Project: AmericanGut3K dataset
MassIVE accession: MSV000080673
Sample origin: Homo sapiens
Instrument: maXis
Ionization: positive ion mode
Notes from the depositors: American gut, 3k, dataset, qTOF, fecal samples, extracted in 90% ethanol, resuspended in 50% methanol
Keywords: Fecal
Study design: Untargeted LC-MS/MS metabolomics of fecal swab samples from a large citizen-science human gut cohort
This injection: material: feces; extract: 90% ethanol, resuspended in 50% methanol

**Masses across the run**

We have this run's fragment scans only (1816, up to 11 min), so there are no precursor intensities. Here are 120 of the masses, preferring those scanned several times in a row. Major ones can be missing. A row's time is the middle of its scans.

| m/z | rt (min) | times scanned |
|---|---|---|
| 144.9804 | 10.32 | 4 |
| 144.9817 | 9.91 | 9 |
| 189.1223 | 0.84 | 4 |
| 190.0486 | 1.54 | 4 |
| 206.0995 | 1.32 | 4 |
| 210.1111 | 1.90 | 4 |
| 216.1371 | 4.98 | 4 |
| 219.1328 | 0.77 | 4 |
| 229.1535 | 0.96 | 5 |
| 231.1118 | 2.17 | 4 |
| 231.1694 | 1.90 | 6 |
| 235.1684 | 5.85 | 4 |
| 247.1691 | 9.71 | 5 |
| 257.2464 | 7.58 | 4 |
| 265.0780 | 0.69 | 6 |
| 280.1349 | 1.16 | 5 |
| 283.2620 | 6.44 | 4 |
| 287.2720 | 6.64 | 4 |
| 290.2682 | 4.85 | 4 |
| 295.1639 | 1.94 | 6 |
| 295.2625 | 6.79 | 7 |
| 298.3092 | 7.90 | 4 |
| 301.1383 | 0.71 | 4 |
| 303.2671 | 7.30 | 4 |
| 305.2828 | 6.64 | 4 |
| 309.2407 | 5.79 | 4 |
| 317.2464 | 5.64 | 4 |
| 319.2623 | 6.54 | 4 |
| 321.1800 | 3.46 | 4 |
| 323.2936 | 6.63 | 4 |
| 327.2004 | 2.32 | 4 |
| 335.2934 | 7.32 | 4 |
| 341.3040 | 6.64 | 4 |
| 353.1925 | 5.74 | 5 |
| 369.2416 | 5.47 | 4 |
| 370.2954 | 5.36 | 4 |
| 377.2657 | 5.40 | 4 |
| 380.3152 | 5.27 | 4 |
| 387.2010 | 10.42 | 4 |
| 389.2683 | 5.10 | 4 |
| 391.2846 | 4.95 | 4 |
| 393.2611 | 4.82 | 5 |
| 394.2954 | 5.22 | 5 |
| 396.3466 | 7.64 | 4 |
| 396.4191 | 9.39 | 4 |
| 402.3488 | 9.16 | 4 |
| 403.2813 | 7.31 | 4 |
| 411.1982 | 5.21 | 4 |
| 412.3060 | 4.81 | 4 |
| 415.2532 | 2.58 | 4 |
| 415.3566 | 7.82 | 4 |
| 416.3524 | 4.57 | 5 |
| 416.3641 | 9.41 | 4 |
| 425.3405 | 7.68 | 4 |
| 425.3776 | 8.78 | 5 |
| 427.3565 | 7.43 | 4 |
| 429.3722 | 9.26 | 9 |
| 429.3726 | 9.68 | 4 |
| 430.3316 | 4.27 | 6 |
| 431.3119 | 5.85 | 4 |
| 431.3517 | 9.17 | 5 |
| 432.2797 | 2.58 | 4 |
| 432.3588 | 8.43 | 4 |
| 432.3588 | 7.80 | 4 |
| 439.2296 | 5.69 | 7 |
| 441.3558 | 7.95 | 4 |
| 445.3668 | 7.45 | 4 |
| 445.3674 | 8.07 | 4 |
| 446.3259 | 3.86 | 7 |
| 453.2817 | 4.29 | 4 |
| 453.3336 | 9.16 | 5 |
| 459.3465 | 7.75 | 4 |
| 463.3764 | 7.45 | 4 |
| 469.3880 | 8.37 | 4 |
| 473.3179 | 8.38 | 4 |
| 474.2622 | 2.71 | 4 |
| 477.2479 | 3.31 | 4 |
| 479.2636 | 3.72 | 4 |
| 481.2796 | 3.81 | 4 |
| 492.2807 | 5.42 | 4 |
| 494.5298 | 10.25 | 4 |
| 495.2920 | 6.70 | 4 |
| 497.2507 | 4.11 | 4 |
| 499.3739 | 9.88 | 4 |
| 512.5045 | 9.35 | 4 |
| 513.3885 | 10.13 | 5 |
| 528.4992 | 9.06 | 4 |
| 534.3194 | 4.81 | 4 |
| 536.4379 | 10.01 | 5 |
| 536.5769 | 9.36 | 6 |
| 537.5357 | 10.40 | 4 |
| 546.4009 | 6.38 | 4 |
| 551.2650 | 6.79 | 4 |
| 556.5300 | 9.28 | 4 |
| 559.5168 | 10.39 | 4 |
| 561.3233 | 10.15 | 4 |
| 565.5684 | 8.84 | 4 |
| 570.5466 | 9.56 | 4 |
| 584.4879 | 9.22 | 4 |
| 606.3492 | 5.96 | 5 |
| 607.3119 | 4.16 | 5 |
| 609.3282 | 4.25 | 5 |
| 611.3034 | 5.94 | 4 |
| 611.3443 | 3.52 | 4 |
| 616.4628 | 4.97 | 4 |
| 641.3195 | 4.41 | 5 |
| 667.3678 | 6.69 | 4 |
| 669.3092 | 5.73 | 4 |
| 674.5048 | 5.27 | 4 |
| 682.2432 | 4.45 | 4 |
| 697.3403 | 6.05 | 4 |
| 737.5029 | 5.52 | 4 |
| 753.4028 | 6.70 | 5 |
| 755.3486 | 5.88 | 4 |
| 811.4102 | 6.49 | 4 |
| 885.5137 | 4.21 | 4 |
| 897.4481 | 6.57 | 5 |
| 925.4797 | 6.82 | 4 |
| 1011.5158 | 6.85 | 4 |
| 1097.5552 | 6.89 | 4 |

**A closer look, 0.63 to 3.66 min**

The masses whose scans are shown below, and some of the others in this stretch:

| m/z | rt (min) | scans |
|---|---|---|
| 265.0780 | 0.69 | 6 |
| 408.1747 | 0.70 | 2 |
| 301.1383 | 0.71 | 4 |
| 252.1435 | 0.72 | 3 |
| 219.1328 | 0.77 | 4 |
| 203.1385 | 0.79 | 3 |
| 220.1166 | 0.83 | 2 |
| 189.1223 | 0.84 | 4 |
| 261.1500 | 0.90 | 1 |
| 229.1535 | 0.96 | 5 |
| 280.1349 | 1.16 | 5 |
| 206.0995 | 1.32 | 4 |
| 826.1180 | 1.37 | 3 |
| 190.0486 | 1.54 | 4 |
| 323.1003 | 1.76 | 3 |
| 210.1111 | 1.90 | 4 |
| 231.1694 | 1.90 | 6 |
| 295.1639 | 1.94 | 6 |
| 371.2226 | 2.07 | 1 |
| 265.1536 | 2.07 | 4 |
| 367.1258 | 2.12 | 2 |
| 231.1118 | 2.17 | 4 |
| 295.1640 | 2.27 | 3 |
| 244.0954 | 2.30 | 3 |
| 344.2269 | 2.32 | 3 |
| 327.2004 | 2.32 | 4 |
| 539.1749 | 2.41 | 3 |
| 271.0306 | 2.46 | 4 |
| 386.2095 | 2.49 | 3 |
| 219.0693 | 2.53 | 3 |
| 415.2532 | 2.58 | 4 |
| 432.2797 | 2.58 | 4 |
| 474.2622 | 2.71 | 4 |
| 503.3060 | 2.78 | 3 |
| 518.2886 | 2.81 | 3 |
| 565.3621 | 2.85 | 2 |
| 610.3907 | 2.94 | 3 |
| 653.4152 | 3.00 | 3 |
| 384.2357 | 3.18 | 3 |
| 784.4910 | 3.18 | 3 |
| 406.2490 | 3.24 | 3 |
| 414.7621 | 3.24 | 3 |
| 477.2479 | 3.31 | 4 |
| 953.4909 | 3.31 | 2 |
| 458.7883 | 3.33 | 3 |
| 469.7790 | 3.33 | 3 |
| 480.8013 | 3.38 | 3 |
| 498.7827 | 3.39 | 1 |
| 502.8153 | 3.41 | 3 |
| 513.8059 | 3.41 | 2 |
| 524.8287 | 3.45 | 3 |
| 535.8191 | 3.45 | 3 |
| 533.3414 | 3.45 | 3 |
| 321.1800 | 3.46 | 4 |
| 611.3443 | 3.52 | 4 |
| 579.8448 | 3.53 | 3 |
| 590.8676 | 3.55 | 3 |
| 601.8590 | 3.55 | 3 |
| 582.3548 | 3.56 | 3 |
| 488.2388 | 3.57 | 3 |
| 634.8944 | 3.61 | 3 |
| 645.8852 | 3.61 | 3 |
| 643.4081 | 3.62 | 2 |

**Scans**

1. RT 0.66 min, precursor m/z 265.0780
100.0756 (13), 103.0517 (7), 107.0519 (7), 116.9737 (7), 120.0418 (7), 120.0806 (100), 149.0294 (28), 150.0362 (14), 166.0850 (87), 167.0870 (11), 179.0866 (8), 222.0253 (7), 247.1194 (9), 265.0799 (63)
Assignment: [M+Na]+ of C10H14N2O5; best candidate, uncertain: Thymidine, Cc1cn(C2CC(O)C(CO)O2)c(=O)[nH]c1=O. A better scan would help confirm this.
Structure candidates for C10H14N2O5 [M+Na]+, most likely first: Thymidine, Cc1cn(C2CC(O)C(CO)O2)c(=O)[nH]c1=O (0.67); not listed (0.33)
Peak formulas, by exact mass: m/z 100.0756 C5H10NO+; m/z 120.0418 C5H7NNaO+; m/z 120.0806 C8H10N+; m/z 166.0850 C9H12NO2+ loss of CH2NNaO3; m/z 265.0799 precursor

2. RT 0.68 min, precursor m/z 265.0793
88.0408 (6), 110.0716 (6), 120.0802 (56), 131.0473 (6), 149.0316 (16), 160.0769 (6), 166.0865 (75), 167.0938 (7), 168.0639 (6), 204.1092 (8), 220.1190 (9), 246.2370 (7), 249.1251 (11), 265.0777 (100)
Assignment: [M+Na]+ of C10H14N2O5, probably Thymidine, Cc1cn(C2CC(O)C(CO)O2)c(=O)[nH]c1=O. A better scan would help confirm this.
Structure candidates for C10H14N2O5 [M+Na]+, most likely first: Thymidine, Cc1cn(C2CC(O)C(CO)O2)c(=O)[nH]c1=O (0.73); not listed (0.27)
Peak formulas, by exact mass: m/z 120.0802 C8H10N+; m/z 131.0473 C7H8NaO+; m/z 149.0316 C5H6N2NaO2+; m/z 166.0865 C9H12NO2+ loss of CH2NNaO3; m/z 168.0639 C6H11NNaO3+ loss of C4H3NO2; m/z 265.0777 precursor

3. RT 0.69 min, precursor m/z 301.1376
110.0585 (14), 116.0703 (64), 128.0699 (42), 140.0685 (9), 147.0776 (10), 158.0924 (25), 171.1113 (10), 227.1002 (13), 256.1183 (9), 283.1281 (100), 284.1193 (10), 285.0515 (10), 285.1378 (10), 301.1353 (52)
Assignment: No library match. Tentative formulas, best first: C13H21N2O6+ 0.63. The first would be C13H20N2O6 as [M+H]+. Under C13H21N2O6+: fragments: 283.1281 C13H19N2O5+, 256.1183 C12H18NO5+, 128.0699 C6H10NO2+, 116.0703 C5H10NO2+.

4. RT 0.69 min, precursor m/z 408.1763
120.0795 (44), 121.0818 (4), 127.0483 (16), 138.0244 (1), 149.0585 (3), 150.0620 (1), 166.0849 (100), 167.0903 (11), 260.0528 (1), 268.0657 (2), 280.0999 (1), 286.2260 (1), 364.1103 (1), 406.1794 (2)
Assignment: C19H26N3O7+; most likely C19H25N3O7 as [M+H]+. No structure assigned.
Peak formulas, by exact mass: m/z 120.0795 C8H10N+; m/z 166.0849 C9H12NO2+

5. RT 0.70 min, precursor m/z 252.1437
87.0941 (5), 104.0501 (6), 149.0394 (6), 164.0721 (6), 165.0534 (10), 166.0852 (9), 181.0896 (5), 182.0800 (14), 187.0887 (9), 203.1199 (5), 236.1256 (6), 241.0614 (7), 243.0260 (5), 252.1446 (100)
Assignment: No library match. No formula scored well. Low-mass fragments fit 104.0501 C7H6N+.

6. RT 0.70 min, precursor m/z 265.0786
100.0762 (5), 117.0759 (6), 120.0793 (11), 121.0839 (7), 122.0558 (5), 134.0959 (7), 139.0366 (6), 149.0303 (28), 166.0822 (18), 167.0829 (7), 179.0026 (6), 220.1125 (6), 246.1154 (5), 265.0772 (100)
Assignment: Ion formula C10H14N2NaO5+; adduct and structure open. A better scan would help confirm this.

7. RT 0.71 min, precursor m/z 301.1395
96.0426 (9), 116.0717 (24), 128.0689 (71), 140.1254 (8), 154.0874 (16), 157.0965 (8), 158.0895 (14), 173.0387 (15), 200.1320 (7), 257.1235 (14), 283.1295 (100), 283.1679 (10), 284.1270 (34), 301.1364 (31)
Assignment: Best ion formula, uncertain: C12H26ClO6+. The call may need more than this one scan.

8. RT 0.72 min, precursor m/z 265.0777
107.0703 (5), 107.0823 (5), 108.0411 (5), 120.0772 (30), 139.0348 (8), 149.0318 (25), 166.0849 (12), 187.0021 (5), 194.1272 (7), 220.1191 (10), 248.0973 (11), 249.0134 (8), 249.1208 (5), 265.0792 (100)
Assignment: Best ion formula, uncertain: C10H14N2NaO5+. A better scan would help confirm this.

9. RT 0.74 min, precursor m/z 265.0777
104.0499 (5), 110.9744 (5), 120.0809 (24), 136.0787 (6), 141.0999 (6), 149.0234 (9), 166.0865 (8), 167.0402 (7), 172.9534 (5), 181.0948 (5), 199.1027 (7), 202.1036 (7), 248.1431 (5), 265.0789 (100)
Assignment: Best ion formula, uncertain: C10H14N2NaO5+. A better scan would help confirm this.

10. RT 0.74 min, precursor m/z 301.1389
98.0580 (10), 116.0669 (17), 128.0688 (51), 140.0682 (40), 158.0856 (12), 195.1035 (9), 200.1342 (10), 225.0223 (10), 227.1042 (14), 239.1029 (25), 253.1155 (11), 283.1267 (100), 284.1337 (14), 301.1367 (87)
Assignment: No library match. No formula scored well. Precursor loses H2O to 283.1267.

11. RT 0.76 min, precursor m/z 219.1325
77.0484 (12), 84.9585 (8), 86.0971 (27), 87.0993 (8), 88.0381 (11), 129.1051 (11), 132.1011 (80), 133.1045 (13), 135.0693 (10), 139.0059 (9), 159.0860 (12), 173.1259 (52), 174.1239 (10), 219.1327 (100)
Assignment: Ion formula C9H19N2O4+; adduct and structure open. A better scan would help confirm this.

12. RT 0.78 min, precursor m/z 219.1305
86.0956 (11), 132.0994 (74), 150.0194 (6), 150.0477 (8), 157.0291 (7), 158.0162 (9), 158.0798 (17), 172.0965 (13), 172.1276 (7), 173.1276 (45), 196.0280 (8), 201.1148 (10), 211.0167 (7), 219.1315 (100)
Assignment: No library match. No formula scored well.

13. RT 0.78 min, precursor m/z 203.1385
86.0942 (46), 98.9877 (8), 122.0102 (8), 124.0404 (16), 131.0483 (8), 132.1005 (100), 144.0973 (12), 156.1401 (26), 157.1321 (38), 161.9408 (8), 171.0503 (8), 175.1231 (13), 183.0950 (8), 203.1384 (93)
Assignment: C9H19N2O3+; most likely C9H18N2O3 as [M+H]+. No structure assigned.

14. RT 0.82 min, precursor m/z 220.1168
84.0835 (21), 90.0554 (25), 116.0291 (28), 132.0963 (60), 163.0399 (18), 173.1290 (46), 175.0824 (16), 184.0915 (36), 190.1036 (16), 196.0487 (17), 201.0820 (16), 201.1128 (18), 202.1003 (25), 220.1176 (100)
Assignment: Ion formula C9H18NO5+; adduct and structure open. A better scan would help confirm this.

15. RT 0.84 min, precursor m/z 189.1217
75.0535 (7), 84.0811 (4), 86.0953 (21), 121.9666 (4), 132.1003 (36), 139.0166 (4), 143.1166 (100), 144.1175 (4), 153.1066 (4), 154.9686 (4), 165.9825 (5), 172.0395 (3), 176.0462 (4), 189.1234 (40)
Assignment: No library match. No formula scored well. Precursor loses CH2O2 to 143.1166. Low-mass fragments fit 86.0953 C5H12N+.

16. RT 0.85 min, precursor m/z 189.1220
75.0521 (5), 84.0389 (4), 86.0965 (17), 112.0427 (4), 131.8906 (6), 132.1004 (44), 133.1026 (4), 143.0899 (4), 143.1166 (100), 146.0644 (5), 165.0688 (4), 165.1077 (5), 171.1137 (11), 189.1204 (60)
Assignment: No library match. No formula scored well. Precursor loses CH2O2 to 143.1166. Low-mass fragments fit 86.0965 C5H12N+.

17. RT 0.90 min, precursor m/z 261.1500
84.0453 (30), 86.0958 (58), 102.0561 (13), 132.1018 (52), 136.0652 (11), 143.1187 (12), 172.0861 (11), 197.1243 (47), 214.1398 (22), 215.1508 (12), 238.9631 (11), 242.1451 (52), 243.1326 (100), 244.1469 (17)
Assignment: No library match. No formula scored well.

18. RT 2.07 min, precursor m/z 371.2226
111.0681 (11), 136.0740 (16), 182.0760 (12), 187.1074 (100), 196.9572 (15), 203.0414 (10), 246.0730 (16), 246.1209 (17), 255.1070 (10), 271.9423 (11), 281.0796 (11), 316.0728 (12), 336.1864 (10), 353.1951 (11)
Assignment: Best ion formula, uncertain: C23H31O4+. Much of the strong signal is not assigned to this ion.

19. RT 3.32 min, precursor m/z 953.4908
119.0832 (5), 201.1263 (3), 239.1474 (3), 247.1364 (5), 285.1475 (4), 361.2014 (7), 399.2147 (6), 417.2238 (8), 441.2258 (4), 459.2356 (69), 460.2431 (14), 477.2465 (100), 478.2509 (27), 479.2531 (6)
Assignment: Best ion formula, uncertain: C52H73O16+.
Peak formulas, by exact mass: m/z 361.2014 C21H29O5+; m/z 399.2147 C24H31O5+; m/z 417.2238 C24H33O6+; m/z 441.2258 C26H33O6+; m/z 459.2356 C26H35O7+; m/z 460.2431 C26H36O7+•; m/z 477.2465 C26H37O8+

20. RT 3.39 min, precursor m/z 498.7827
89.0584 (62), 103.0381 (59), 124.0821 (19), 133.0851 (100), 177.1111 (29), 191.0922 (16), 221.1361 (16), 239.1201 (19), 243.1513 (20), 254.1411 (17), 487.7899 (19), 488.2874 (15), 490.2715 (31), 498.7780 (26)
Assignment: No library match. No formula scored well. Low-mass fragments fit 103.0381 C4H7O3+.

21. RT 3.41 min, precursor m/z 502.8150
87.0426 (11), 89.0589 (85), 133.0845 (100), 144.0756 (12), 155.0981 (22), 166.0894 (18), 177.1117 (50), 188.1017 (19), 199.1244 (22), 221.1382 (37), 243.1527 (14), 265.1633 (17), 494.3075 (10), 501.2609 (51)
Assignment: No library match. No formula scored well. Low-mass fragments fit 144.0756 C5H10N3O2+, 89.0589 C4H9O2+.

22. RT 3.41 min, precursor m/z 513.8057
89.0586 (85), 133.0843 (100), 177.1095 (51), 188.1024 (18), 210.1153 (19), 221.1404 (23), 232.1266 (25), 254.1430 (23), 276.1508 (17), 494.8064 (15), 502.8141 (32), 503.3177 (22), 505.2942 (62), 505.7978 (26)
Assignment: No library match. No formula scored well. Low-mass fragments fit 89.0586 C4H9O2+.

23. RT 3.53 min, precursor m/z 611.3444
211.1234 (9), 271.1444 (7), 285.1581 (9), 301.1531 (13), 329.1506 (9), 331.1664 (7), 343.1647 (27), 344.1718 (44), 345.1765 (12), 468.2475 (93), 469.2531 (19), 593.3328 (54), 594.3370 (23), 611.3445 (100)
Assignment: C33H47N4O7+; most likely C33H46N4O7 as [M+H]+. No structure assigned.
Structure candidates for C33H46N4O7 [M+H]+, most likely first: CCC1C(C=C2NC(Cc3[nH]c(CC4NC(=O)C(C(C)O)=C4C)c(C)c3CCC(=O)O)=C(CCC(=O)O)C2C)NC(=O)C1C (0.06); CC=C1C(O)NC(Cc2[nH]c(C=c3[nH]c(=C(O)C4NC(=O)C(C)C4CC)c(C)c3CCC(=O)O)c(CCC(=O)O)c2C)C1C (0.06); not listed (0.88)
Peak formulas, by exact mass: m/z 211.1234 C14H15N2+; m/z 271.1444 C16H19N2O2+; m/z 285.1581 C17H21N2O2+; m/z 301.1531 C17H21N2O3+; m/z 329.1506 C18H21N2O4+; m/z 343.1647 C19H23N2O4+; m/z 468.2475 C26H34N3O5+; m/z 593.3328 C33H45N4O6+ loss of H2O; m/z 611.3445 precursor

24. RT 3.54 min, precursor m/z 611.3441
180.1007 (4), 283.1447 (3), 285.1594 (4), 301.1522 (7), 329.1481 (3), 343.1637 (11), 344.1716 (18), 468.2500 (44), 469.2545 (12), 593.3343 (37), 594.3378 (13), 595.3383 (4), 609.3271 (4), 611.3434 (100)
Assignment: C33H47N4O7+; most likely C33H46N4O7 as [M+H]+. No structure assigned. Likely class: Tetrapyrroles and derivatives.
Structure candidates for C33H46N4O7 [M+H]+, most likely first: CCC1C(C=C2NC(Cc3[nH]c(CC4NC(=O)C(C(C)O)=C4C)c(C)c3CCC(=O)O)=C(CCC(=O)O)C2C)NC(=O)C1C (0.06); CC=C1C(O)NC(Cc2[nH]c(C=c3[nH]c(=C(O)C4NC(=O)C(C)C4CC)c(C)c3CCC(=O)O)c(CCC(=O)O)c2C)C1C (0.06); not listed (0.88)
Peak formulas, by exact mass: m/z 180.1007 C10H14NO2+; m/z 283.1447 C17H19N2O2+; m/z 285.1594 C17H21N2O2+; m/z 329.1481 C18H21N2O4+; m/z 343.1637 C19H23N2O4+; m/z 593.3343 C33H45N4O6+ loss of H2O; m/z 611.3434 precursor

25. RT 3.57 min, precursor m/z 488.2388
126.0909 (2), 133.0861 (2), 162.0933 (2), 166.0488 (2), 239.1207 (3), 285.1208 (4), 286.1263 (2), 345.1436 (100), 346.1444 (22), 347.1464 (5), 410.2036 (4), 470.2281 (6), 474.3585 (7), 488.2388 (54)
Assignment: Ion formula C25H34N3O7+; adduct and structure open.
Peak formulas, by exact mass: m/z 345.1436 C18H21N2O5+; m/z 470.2281 C25H32N3O6+ loss of H2O; m/z 488.2388 precursor

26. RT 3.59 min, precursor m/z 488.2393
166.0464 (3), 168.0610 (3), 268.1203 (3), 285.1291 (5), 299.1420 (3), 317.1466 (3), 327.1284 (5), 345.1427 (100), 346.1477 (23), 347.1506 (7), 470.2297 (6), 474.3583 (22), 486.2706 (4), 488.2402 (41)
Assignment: Ion formula C25H34N3O7+; adduct and structure open.
Peak formulas, by exact mass: m/z 345.1427 C18H21N2O5+; m/z 470.2297 C25H32N3O6+ loss of H2O; m/z 488.2402 precursor

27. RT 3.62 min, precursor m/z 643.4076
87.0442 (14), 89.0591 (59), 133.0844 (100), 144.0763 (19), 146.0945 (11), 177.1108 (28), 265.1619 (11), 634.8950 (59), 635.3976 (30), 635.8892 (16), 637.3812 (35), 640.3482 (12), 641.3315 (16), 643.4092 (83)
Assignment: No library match. No formula scored well. Low-mass fragments fit 89.0591 C4H9O2+, 87.0442 C4H7O2+.

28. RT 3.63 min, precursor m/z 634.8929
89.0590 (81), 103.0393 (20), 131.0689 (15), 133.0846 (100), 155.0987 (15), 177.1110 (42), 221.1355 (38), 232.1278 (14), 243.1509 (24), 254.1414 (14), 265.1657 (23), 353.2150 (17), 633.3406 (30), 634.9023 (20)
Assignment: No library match. No formula scored well. Low-mass fragments fit 103.0393 C4H7O3+, 89.0590 C4H9O2+.

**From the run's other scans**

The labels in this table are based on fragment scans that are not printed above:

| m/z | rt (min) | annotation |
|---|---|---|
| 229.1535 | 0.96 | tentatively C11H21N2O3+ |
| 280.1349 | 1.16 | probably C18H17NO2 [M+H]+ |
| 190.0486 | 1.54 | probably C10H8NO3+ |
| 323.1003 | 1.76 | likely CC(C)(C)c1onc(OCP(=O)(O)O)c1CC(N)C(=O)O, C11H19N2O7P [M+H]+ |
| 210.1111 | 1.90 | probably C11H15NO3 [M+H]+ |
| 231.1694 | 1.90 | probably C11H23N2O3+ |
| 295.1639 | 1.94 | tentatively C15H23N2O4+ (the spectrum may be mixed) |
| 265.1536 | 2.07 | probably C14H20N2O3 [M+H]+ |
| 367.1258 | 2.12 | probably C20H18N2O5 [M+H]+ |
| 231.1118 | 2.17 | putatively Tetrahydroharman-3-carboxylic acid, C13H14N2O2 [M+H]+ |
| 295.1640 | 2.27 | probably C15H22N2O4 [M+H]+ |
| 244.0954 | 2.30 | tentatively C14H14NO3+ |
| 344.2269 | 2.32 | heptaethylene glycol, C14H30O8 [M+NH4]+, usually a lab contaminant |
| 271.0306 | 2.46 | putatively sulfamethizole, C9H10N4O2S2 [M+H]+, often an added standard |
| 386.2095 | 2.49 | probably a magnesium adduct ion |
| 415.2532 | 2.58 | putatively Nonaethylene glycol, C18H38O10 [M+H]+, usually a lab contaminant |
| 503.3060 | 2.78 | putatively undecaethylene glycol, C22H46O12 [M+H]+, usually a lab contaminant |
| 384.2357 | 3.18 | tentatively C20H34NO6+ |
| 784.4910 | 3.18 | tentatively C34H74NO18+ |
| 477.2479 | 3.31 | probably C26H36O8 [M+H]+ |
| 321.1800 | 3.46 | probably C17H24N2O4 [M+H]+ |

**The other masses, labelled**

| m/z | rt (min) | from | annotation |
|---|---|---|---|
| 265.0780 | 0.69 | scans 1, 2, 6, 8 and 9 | likely Thymidine, C10H14N2O5 [M+Na]+ |
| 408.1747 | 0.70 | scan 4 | probably C19H25N3O7 [M+H]+ |
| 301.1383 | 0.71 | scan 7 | tentatively C12H26ClO6+ |
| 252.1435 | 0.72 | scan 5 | unlabelled |
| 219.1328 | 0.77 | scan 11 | probably C9H19N2O4+ |
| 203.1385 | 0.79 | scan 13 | probably C9H18N2O3 [M+H]+ |
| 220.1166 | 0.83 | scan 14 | probably C9H18NO5+ |
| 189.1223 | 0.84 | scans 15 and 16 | unlabelled |
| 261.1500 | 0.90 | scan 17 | unlabelled |
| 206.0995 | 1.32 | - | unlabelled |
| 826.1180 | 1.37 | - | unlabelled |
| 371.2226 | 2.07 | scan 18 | tentatively C23H31O4+ (the spectrum may be mixed) |
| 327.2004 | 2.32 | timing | probably [M+H]+ of the molecule that gives 344.2269 (heptaethylene glycol), usually a lab contaminant |
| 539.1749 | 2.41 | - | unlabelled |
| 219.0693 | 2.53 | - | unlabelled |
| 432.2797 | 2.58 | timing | probably [M+NH4]+ of the molecule that gives 415.2532 (putatively Nonaethylene glycol), usually a lab contaminant |
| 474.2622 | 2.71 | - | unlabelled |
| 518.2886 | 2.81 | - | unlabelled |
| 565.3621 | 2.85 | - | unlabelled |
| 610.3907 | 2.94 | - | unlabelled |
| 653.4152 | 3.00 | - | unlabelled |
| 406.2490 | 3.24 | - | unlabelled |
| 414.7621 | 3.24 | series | probably a PEG-type polymer or detergent, one of a series 44.026 Da apart in neutral mass |
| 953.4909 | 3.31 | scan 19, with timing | probably [2M+H]+ of the molecule that gives 477.2479 (C26H36O8) |
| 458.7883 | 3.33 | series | probably a PEG-type polymer or detergent, one of a series 44.026 Da apart in neutral mass |
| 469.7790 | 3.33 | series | probably a PEG-type polymer or detergent, one of a series 44.026 Da apart in neutral mass |
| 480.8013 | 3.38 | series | probably a PEG-type polymer or detergent, one of a series 44.026 Da apart in neutral mass |
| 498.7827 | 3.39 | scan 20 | unlabelled |
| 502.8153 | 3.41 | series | probably a PEG-type polymer or detergent, one of a series 44.026 Da apart in neutral mass |
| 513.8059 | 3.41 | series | probably a PEG-type polymer or detergent, one of a series 44.026 Da apart in neutral mass |
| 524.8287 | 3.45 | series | probably a PEG-type polymer or detergent, one of a series 44.026 Da apart in neutral mass |
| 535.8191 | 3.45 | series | probably a PEG-type polymer or detergent, one of a series 44.026 Da apart in neutral mass |
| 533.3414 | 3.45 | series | probably a PEG-type polymer or detergent, one of a series 44.026 Da apart in neutral mass |
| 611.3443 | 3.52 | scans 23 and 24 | probably C33H46N4O7 [M+H]+ |
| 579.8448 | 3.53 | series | probably a PEG-type polymer or detergent, one of a series 44.026 Da apart in neutral mass |
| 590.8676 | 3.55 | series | probably a PEG-type polymer or detergent, one of a series 44.026 Da apart in neutral mass |
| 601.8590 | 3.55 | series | probably a PEG-type polymer or detergent, one of a series 44.026 Da apart in neutral mass |
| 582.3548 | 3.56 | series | probably a PEG-type polymer or detergent, one of a series 44.026 Da apart in neutral mass |
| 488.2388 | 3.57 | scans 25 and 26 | C25H34N3O7+ |
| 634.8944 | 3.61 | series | probably a PEG-type polymer or detergent, one of a series 44.026 Da apart in neutral mass |
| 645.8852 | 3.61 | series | probably a PEG-type polymer or detergent, one of a series 44.026 Da apart in neutral mass |
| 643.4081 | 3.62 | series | probably a PEG-type polymer or detergent, one of a series 44.026 Da apart in neutral mass |

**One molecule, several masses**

- At 2.32 min, 2 masses probably come from one molecule, heptaethylene glycol (C14H30O8), usually a lab contaminant: 344.2269 [M+NH4]+ and 327.2004 [M+H]+.
- At 2.58 min, 2 masses probably come from one molecule, putatively Nonaethylene glycol (C18H38O10), usually a lab contaminant: 415.2532 [M+H]+ and 432.2797 [M+NH4]+.
- At 3.31 min, 2 masses probably come from one molecule, C26H36O8: 477.2479 [M+H]+ and 953.4909 [2M+H]+.